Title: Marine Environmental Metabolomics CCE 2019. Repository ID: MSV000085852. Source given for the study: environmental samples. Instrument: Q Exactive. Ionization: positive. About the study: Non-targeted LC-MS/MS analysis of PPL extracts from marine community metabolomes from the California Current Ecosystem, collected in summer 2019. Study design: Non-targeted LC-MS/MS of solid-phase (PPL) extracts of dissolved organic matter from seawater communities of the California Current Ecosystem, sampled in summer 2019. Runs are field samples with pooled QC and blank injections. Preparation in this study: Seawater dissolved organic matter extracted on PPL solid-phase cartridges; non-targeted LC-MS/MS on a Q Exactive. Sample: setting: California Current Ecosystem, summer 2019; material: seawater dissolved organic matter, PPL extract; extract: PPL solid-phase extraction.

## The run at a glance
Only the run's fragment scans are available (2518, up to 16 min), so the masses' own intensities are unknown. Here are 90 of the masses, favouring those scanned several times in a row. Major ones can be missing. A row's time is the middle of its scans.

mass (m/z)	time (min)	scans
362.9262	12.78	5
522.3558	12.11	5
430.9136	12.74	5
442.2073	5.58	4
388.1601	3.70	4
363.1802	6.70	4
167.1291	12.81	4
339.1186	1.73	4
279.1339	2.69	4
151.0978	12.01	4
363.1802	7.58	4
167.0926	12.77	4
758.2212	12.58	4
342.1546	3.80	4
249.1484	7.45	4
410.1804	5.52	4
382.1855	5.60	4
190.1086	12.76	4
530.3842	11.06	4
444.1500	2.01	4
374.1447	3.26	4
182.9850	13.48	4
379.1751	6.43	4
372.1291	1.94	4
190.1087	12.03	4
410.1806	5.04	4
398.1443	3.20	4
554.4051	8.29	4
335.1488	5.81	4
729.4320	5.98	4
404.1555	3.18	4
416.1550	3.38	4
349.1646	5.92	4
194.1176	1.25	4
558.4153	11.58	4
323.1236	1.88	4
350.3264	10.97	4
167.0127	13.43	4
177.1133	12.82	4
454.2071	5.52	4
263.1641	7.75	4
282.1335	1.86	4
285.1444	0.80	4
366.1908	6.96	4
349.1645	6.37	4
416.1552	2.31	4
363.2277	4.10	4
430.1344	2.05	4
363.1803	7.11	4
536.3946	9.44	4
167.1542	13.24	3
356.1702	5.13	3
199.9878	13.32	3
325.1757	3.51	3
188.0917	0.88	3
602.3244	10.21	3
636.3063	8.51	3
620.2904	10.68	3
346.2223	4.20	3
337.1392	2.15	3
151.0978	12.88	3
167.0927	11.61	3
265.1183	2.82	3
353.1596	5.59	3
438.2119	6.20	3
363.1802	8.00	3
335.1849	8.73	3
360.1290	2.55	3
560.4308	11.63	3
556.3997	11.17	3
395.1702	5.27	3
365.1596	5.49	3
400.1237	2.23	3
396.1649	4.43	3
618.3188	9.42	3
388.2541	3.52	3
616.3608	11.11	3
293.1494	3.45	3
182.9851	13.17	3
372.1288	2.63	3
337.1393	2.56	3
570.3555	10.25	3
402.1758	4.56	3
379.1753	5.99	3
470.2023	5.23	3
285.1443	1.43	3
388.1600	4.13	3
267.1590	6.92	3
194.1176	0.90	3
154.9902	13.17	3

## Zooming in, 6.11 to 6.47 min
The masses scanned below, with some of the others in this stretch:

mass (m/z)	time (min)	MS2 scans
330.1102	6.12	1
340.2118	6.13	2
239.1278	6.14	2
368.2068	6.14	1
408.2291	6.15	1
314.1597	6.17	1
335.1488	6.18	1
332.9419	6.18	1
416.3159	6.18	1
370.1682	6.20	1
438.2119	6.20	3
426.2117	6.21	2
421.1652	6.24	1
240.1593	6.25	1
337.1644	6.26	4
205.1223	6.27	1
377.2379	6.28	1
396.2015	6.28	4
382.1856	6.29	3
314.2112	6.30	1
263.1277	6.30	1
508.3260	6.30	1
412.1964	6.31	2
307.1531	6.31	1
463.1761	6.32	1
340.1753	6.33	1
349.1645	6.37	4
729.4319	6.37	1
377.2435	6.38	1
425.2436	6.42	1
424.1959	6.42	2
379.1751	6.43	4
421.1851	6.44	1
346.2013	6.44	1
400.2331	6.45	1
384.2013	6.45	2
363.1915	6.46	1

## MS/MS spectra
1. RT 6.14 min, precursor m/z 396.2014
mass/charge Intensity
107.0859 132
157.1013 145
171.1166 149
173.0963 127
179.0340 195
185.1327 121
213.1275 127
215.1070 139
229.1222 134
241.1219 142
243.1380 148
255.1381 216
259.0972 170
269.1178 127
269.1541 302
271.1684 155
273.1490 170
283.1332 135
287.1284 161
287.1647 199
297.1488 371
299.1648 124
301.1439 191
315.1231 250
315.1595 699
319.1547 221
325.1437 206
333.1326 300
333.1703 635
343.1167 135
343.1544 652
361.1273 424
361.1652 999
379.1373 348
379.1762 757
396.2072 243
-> Ion C20H30NO7+, likely [M+NH4]+ of C20H26O7; structure open.
Peak assignments:
  107.0859 C8H11+
  157.1013 C12H13+
  171.1166 C13H15+
  173.0963 C12H13O+
  179.0340 C9H7O4+
  185.1327 C14H17+
  213.1275 C15H17O+
  215.1070 C14H15O2+
  229.1222 C15H17O2+
  243.1380 C16H19O2+
  255.1381 C17H19O2+
  269.1178 C17H17O3+
  269.1541 C18H21O2+
  273.1490 C17H21O3+
  283.1332 C18H19O3+
  287.1284 C17H19O4+
  287.1647 C18H23O3+
  297.1488 C19H21O3+
  299.1648 C19H23O3+
  301.1439 C18H21O4+
  315.1231 C18H19O5+
  315.1595 C19H23O4+
  319.1547 C18H23O5+
  325.1437 C20H21O4+
  333.1703 C19H25O5+
  343.1544 C20H23O5+
  361.1652 C20H25O6+
  379.1762 C20H27O7+
  396.2072 precursor

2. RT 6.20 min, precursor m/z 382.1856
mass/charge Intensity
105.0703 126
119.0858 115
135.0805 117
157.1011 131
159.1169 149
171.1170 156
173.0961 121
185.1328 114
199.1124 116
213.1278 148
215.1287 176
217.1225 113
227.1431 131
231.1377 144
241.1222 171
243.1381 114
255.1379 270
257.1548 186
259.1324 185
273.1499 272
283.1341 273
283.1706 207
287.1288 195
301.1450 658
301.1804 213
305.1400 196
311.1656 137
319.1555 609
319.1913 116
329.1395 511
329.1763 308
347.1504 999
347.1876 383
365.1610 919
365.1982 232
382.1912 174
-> Ion C19H28NO7+, likely [M+NH4]+ of C19H24O7; structure open.
Peak assignments:
  105.0703 C8H9+
  119.0858 C9H11+
  135.0805 C9H11O+
  157.1011 C12H13+
  171.1170 C13H15+
  173.0961 C12H13O+
  185.1328 C14H17+
  199.1124 C14H15O+
  213.1278 C15H17O+
  215.1287 C11H19O4+
  217.1225 C14H17O2+
  227.1431 C16H19O+
  231.1377 C15H19O2+
  241.1222 C16H17O2+
  243.1381 C16H19O2+
  255.1379 C17H19O2+
  257.1548 C17H21O2+
  273.1499 C17H21O3+
  283.1341 C18H19O3+
  287.1288 C17H19O4+
  301.1450 C18H21O4+
  305.1400 C17H21O5+
  319.1555 C18H23O5+
  329.1395 C19H21O5+
  347.1504 C19H23O6+
  365.1610 C19H25O7+
  382.1912 precursor

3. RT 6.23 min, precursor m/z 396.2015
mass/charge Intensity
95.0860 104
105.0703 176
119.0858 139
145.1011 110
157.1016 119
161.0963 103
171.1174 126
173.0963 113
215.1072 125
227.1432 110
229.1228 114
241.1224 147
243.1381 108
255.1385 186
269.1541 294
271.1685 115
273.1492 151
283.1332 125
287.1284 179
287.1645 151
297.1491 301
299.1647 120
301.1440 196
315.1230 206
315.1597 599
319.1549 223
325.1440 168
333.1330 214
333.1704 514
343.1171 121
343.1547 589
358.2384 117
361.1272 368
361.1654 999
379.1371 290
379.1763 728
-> Ion C20H30NO7+, likely [M+NH4]+ of C20H26O7; structure open.
Peak assignments:
  95.0860 C7H11+
  105.0703 C8H9+
  119.0858 C9H11+
  157.1016 C12H13+
  161.0963 C11H13O+
  171.1174 C13H15+
  173.0963 C12H13O+
  215.1072 C14H15O2+
  227.1432 C16H19O+
  229.1228 C15H17O2+
  243.1381 C16H19O2+
  255.1385 C17H19O2+
  269.1541 C18H21O2+
  273.1492 C17H21O3+
  283.1332 C18H19O3+
  287.1284 C17H19O4+
  287.1645 C18H23O3+
  297.1491 C19H21O3+
  299.1647 C19H23O3+
  301.1440 C18H21O4+
  315.1230 C18H19O5+
  315.1597 C19H23O4+
  319.1549 C18H23O5+
  325.1440 C20H21O4+
  333.1704 C19H25O5+
  343.1547 C20H23O5+
  361.1654 C20H25O6+
  379.1763 C20H27O7+

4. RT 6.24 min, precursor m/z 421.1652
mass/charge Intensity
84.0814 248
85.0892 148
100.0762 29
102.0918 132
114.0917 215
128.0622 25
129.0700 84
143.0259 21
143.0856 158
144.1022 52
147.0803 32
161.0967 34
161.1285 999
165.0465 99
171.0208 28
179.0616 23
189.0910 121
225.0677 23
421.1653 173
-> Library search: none. No confident formula. Low-mass fragments fit 161.1285 C7H17N2O2+, 144.1022 C7H14NO2+, 143.0856 C11H11+, 129.0700 C10H9+, 114.0917 C6H12NO+, 102.0918 C5H12NO+, 84.0814 C5H10N+. Commonly read as 84.0814 (lysine or pipecolate immonium), though other structures fit.

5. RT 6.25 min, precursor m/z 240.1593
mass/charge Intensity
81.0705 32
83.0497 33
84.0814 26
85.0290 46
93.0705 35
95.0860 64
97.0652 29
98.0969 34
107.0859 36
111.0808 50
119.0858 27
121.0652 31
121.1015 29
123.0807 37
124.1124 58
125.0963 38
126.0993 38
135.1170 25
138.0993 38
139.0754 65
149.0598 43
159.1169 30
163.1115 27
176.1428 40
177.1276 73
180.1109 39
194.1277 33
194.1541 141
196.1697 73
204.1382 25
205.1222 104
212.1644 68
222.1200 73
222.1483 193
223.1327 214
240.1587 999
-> Composition C13H22NO3+; not identified further.
Peak assignments:
  81.0705 C6H9+
  83.0497 C5H7O+
  84.0814 C5H10N+
  85.0290 C4H5O2+
  93.0705 C7H9+
  95.0860 C7H11+
  97.0652 C6H9O+
  98.0969 C6H12N+
  107.0859 C8H11+
  111.0808 C7H11O+
  119.0858 C9H11+
  121.0652 C8H9O+
  121.1015 C9H13+
  123.0807 C8H11O+
  124.1124 C8H14N+
  125.0963 C8H13O+
  135.1170 C10H15+
  139.0754 C8H11O2+
  163.1115 C11H15O+
  177.1276 C12H17O+
  194.1541 C12H20NO+
  196.1697 C12H22NO+
  204.1382 C13H18NO+
  205.1222 C13H17O2+
  212.1644 C12H22NO2+
  223.1327 C13H19O3+
  240.1587 precursor

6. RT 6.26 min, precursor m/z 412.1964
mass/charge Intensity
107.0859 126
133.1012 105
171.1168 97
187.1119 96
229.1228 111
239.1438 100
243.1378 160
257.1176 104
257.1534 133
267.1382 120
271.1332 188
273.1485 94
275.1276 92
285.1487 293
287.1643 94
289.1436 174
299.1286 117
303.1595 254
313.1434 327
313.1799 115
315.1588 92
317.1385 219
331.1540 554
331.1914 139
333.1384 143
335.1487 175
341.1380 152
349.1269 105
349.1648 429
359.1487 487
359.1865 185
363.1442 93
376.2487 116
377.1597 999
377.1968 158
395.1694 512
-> Ion C20H30NO8+, likely [M+NH4]+ of C20H26O8; structure open.
Peak assignments:
  107.0859 C8H11+
  171.1168 C13H15+
  187.1119 C13H15O+
  229.1228 C15H17O2+
  239.1438 C17H19O+
  243.1378 C16H19O2+
  267.1382 C18H19O2+
  271.1332 C17H19O3+
  273.1485 C17H21O3+
  285.1487 C18H21O3+
  287.1643 C18H23O3+
  289.1436 C17H21O4+
  299.1286 C18H19O4+
  303.1595 C18H23O4+
  313.1434 C19H21O4+
  317.1385 C18H21O5+
  331.1540 C19H23O5+
  349.1648 C19H25O6+
  363.1442 C19H23O7+
  377.1597 C20H25O7+

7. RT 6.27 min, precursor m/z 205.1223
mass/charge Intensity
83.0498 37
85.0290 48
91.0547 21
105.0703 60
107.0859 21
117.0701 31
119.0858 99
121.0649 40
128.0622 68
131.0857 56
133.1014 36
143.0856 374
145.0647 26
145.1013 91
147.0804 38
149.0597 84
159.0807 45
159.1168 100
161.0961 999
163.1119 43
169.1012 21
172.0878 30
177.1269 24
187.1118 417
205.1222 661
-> Composition C13H17O2+; not identified further.
Peak assignments:
  85.0290 C4H5O2+
  105.0703 C8H9+
  119.0858 C9H11+
  121.0649 C8H9O+
  131.0857 C10H11+
  143.0856 C11H11+
  149.0597 C9H9O2+
  159.0807 C11H11O+
  161.0961 C11H13O+
  163.1119 C11H15O+
  187.1118 C13H15O+
  205.1222 precursor

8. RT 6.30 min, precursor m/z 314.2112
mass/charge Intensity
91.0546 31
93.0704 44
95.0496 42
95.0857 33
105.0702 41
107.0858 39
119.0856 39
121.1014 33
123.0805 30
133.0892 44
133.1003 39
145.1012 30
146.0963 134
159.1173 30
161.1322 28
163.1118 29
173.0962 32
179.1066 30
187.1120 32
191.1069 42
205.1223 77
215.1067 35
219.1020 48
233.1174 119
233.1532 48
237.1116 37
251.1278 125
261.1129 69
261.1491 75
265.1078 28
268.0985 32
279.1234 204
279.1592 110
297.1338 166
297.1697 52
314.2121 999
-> Composition C20H28NO2+; not identified further. A better scan would help confirm this.

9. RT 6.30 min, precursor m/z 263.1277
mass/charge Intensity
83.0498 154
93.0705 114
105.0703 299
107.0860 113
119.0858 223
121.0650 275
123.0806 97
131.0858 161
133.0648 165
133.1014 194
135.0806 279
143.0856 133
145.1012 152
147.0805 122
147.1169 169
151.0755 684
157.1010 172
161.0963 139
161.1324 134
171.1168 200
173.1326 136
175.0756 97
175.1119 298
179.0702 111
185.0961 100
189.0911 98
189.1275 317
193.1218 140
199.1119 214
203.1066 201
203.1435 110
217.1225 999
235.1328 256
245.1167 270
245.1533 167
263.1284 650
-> Composition C15H19O4+; not identified further.
Peak assignments:
  83.0498 C5H7O+
  93.0705 C7H9+
  105.0703 C8H9+
  107.0860 C8H11+
  119.0858 C9H11+
  121.0650 C8H9O+
  123.0806 C8H11O+
  131.0858 C10H11+
  133.0648 C9H9O+
  135.0806 C9H11O+
  143.0856 C11H11+
  147.0805 C10H11O+
  147.1169 C11H15+
  151.0755 C9H11O2+
  157.1010 C12H13+
  161.0963 C11H13O+
  161.1324 C12H17+
  171.1168 C13H15+
  173.1326 C13H17+
  175.0756 C11H11O2+
  175.1119 C12H15O+
  179.0702 C10H11O3+
  185.0961 C13H13O+
  189.0911 C12H13O2+
  189.1275 C13H17O+
  199.1119 C14H15O+
  203.1066 C13H15O2+
  217.1225 C14H17O2+
  235.1328 C14H19O3+
  263.1284 precursor

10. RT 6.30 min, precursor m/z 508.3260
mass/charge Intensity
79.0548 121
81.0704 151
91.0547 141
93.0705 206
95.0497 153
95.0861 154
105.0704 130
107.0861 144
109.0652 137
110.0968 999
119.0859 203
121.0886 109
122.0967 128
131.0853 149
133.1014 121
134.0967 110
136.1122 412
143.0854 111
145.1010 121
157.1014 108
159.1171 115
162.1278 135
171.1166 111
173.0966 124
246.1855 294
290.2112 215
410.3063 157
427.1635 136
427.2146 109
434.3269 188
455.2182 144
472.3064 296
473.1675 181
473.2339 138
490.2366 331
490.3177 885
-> Composition C28H46NO7+; not identified further.
Peak assignments:
  79.0548 C6H7+
  81.0704 C6H9+
  91.0547 C7H7+
  93.0705 C7H9+
  95.0497 C6H7O+
  95.0861 C7H11+
  105.0704 C8H9+
  107.0861 C8H11+
  109.0652 C7H9O+
  110.0968 C7H12N+
  119.0859 C9H11+
  121.0886 C8H11N+•
  122.0967 C8H12N+
  131.0853 C10H11+
  134.0967 C9H12N+
  136.1122 C9H14N+
  143.0854 C11H11+
  157.1014 C12H13+
  162.1278 C11H16N+
  171.1166 C13H15+
  173.0966 C12H13O+
  246.1855 C16H24NO+
  410.3063 C27H40NO2+
  434.3269 C26H44NO4+
  472.3064 C28H42NO5+
  490.3177 C28H44NO6+

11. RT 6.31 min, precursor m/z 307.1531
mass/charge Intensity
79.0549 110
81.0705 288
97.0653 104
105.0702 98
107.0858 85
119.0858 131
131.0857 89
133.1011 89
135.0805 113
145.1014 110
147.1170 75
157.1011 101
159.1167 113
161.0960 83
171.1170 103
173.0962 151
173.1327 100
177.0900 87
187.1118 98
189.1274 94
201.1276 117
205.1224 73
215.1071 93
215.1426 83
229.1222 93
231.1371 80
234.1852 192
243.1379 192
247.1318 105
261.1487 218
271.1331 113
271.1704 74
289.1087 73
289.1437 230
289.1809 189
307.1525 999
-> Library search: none. No confident formula. Precursor loses H2O to 289.1437, 2 H2O to 271.1331, CH2O2 to 261.1487, CH2O2 + H2O to 243.1379. Low-mass fragments fit 173.1327 C13H17+, 173.0962 C12H13O+, 171.1170 C13H15+, 157.1011 C12H13+, 147.1170 C11H15+, 135.0805 C9H11O+, 131.0857 C10H11+, 119.0858 C9H11+, 107.0858 C8H11+, 105.0702 C8H9+, 97.0653 C6H9O+, 81.0705 C6H9+, 79.0549 C6H7+.

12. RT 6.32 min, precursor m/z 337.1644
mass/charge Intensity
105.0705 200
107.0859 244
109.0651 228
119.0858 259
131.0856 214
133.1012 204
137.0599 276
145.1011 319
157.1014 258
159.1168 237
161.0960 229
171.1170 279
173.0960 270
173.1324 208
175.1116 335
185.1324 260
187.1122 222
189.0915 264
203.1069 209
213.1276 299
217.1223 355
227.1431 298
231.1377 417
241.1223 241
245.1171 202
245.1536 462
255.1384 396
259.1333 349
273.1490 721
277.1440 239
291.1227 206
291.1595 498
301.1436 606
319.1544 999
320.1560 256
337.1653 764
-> Composition C18H25O6+; not identified further.
Peak assignments:
  105.0705 C8H9+
  107.0859 C8H11+
  109.0651 C7H9O+
  119.0858 C9H11+
  131.0856 C10H11+
  137.0599 C8H9O2+
  157.1014 C12H13+
  161.0960 C11H13O+
  171.1170 C13H15+
  173.0960 C12H13O+
  173.1324 C13H17+
  175.1116 C12H15O+
  185.1324 C14H17+
  187.1122 C13H15O+
  189.0915 C12H13O2+
  203.1069 C13H15O2+
  213.1276 C15H17O+
  217.1223 C14H17O2+
  227.1431 C16H19O+
  231.1377 C15H19O2+
  241.1223 C16H17O2+
  245.1171 C15H17O3+
  245.1536 C16H21O2+
  255.1384 C17H19O2+
  259.1333 C16H19O3+
  273.1490 C17H21O3+
  277.1440 C16H21O4+
  291.1227 C16H19O5+
  291.1595 C17H23O4+
  301.1436 C18H21O4+
  319.1544 C18H23O5+
  337.1653 precursor

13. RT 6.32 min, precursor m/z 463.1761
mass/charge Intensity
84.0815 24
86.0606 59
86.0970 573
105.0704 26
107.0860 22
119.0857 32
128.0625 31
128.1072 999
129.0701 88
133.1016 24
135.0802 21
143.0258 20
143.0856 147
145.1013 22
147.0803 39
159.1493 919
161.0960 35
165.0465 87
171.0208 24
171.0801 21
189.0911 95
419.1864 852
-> Best ion formula, uncertain: C21H33Cl2N2O5+.
Peak assignments:
  86.0606 C4H8NO+
  86.0970 C5H12N+
  128.1072 C7H14NO+
  129.0701 C10H9+
  143.0856 C11H11+
  159.1493 C8H19N2O+
  165.0465 C10H10Cl+
  189.0911 C12H13O2+
  419.1864 C20H33Cl2N2O3+

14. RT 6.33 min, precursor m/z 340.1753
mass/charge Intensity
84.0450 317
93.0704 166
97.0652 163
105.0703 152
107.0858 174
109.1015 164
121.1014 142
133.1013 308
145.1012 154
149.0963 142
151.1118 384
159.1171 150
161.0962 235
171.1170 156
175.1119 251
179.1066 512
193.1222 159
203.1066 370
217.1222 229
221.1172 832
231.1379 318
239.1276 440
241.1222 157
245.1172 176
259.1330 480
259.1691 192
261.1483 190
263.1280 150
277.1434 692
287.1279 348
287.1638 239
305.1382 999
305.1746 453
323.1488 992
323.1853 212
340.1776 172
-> Composition C17H26NO6+; not identified further.
Peak assignments:
  93.0704 C7H9+
  97.0652 C6H9O+
  105.0703 C8H9+
  107.0858 C8H11+
  109.1015 C8H13+
  121.1014 C9H13+
  149.0963 C10H13O+
  151.1118 C10H15O+
  161.0962 C11H13O+
  171.1170 C13H15+
  175.1119 C12H15O+
  179.1066 C11H15O2+
  193.1222 C12H17O2+
  203.1066 C13H15O2+
  217.1222 C14H17O2+
  221.1172 C13H17O3+
  231.1379 C15H19O2+
  239.1276 C13H19O4+
  241.1222 C16H17O2+
  245.1172 C15H17O3+
  259.1330 C16H19O3+
  261.1483 C16H21O3+
  263.1280 C15H19O4+
  277.1434 C16H21O4+
  287.1279 C17H19O4+
  340.1776 precursor

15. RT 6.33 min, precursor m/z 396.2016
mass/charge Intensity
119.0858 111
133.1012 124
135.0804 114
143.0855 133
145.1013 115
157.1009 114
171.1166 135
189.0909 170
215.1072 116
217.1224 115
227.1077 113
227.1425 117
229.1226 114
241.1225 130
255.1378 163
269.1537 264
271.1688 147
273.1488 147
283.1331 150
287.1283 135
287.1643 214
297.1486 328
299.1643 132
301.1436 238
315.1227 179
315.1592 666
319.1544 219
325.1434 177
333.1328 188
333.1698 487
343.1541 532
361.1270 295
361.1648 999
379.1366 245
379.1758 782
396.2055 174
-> Ion C20H30NO7+, likely [M+NH4]+ of C20H26O7; structure open.
Peak assignments:
  119.0858 C9H11+
  135.0804 C9H11O+
  143.0855 C11H11+
  157.1009 C12H13+
  171.1166 C13H15+
  189.0909 C12H13O2+
  215.1072 C14H15O2+
  217.1224 C14H17O2+
  229.1226 C15H17O2+
  255.1378 C17H19O2+
  269.1537 C18H21O2+
  273.1488 C17H21O3+
  283.1331 C18H19O3+
  287.1283 C17H19O4+
  287.1643 C18H23O3+
  297.1486 C19H21O3+
  299.1643 C19H23O3+
  301.1436 C18H21O4+
  315.1227 C18H19O5+
  315.1592 C19H23O4+
  319.1544 C18H23O5+
  325.1434 C20H21O4+
  333.1698 C19H25O5+
  343.1541 C20H23O5+
  361.1648 C20H25O6+
  379.1758 C20H27O7+
  396.2055 precursor

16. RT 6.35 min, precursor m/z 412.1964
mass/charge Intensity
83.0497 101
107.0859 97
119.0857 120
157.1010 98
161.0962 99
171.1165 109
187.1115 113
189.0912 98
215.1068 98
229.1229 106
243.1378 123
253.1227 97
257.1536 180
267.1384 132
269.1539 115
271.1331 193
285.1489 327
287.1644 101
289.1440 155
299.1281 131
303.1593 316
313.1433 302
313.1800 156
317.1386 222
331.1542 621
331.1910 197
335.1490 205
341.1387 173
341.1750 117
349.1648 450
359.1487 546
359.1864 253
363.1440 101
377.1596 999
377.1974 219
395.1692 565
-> Ion C20H30NO8+, likely [M+NH4]+ of C20H26O8; structure open.
Peak assignments:
  83.0497 C5H7O+
  107.0859 C8H11+
  119.0857 C9H11+
  157.1010 C12H13+
  161.0962 C11H13O+
  171.1165 C13H15+
  187.1115 C13H15O+
  189.0912 C12H13O2+
  215.1068 C14H15O2+
  229.1229 C15H17O2+
  243.1378 C16H19O2+
  253.1227 C17H17O2+
  257.1536 C17H21O2+
  267.1384 C18H19O2+
  269.1539 C18H21O2+
  271.1331 C17H19O3+
  285.1489 C18H21O3+
  287.1644 C18H23O3+
  289.1440 C17H21O4+
  299.1281 C18H19O4+
  303.1593 C18H23O4+
  317.1386 C18H21O5+
  331.1542 C19H23O5+
  335.1490 C18H23O6+
  341.1387 C20H21O5+
  349.1648 C19H25O6+
  363.1440 C19H23O7+
  377.1596 C20H25O7+

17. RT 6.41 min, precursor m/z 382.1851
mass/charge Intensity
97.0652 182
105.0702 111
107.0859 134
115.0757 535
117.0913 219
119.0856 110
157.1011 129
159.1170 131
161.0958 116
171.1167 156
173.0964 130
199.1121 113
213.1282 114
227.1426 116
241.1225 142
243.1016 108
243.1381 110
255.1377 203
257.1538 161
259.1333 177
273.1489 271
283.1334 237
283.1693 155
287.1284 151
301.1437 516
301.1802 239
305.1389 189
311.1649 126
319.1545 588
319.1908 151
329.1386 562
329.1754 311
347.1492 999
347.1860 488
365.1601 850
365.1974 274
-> Ion C19H28NO7+, likely [M+NH4]+ of C19H24O7; structure open.
Peak assignments:
  97.0652 C6H9O+
  105.0702 C8H9+
  107.0859 C8H11+
  115.0757 C6H11O2+
  117.0913 C6H13O2+
  119.0856 C9H11+
  157.1011 C12H13+
  161.0958 C11H13O+
  171.1167 C13H15+
  173.0964 C12H13O+
  199.1121 C14H15O+
  213.1282 C15H17O+
  241.1225 C16H17O2+
  243.1381 C16H19O2+
  255.1377 C17H19O2+
  257.1538 C17H21O2+
  259.1333 C16H19O3+
  273.1489 C17H21O3+
  283.1334 C18H19O3+
  287.1284 C17H19O4+
  301.1437 C18H21O4+
  305.1389 C17H21O5+
  319.1545 C18H23O5+
  329.1386 C19H21O5+
  347.1492 C19H23O6+
  365.1601 C19H25O7+

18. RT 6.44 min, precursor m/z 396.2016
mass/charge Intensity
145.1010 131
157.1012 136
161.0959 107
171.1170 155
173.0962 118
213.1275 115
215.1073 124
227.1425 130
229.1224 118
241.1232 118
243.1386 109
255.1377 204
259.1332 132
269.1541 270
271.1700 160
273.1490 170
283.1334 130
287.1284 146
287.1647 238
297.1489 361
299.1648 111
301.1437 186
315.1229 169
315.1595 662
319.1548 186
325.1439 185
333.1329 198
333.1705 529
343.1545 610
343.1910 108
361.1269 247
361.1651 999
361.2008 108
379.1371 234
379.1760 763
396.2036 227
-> Ion C20H30NO7+, likely [M+NH4]+ of C20H26O7; structure open.
Peak assignments:
  157.1012 C12H13+
  161.0959 C11H13O+
  171.1170 C13H15+
  173.0962 C12H13O+
  213.1275 C15H17O+
  215.1073 C14H15O2+
  229.1224 C15H17O2+
  243.1386 C16H19O2+
  259.1332 C16H19O3+
  269.1541 C18H21O2+
  271.1700 C18H23O2+
  273.1490 C17H21O3+
  283.1334 C18H19O3+
  287.1284 C17H19O4+
  287.1647 C18H23O3+
  297.1489 C19H21O3+
  299.1648 C19H23O3+
  301.1437 C18H21O4+
  315.1229 C18H19O5+
  315.1595 C19H23O4+
  319.1548 C18H23O5+
  325.1439 C20H21O4+
  333.1705 C19H25O5+
  343.1545 C20H23O5+
  361.1651 C20H25O6+
  379.1760 C20H27O7+
  396.2036 precursor

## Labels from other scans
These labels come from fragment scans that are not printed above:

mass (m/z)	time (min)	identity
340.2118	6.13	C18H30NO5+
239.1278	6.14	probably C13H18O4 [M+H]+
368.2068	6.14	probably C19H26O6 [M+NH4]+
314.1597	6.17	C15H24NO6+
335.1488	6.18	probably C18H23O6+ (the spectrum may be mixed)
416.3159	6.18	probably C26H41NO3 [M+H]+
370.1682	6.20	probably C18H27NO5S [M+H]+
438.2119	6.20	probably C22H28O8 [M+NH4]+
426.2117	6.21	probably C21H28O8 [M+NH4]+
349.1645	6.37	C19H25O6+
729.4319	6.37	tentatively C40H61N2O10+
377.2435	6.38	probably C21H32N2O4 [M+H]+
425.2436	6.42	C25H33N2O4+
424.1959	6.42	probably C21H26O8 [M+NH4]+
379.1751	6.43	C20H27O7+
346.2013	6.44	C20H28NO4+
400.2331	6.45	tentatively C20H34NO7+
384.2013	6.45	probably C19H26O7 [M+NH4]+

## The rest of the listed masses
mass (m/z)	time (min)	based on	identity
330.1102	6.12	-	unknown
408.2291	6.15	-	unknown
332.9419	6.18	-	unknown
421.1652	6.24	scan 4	unknown
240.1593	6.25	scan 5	C13H22NO3+
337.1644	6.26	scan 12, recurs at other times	C18H25O6+ (perhaps background, or a peak's tail)
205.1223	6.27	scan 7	C13H17O2+
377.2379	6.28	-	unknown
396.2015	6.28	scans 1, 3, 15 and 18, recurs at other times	probably C20H26O7 [M+NH4]+ (perhaps background, or a peak's tail)
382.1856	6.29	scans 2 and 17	probably C19H24O7 [M+NH4]+
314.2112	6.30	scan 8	probably C20H28NO2+
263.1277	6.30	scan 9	C15H19O4+
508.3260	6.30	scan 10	C28H46NO7+
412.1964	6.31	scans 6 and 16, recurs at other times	probably C20H26O8 [M+NH4]+ (perhaps background, or a peak's tail)
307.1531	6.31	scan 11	unknown
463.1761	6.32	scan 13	tentatively C21H33Cl2N2O5+
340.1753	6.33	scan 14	C17H26NO6+
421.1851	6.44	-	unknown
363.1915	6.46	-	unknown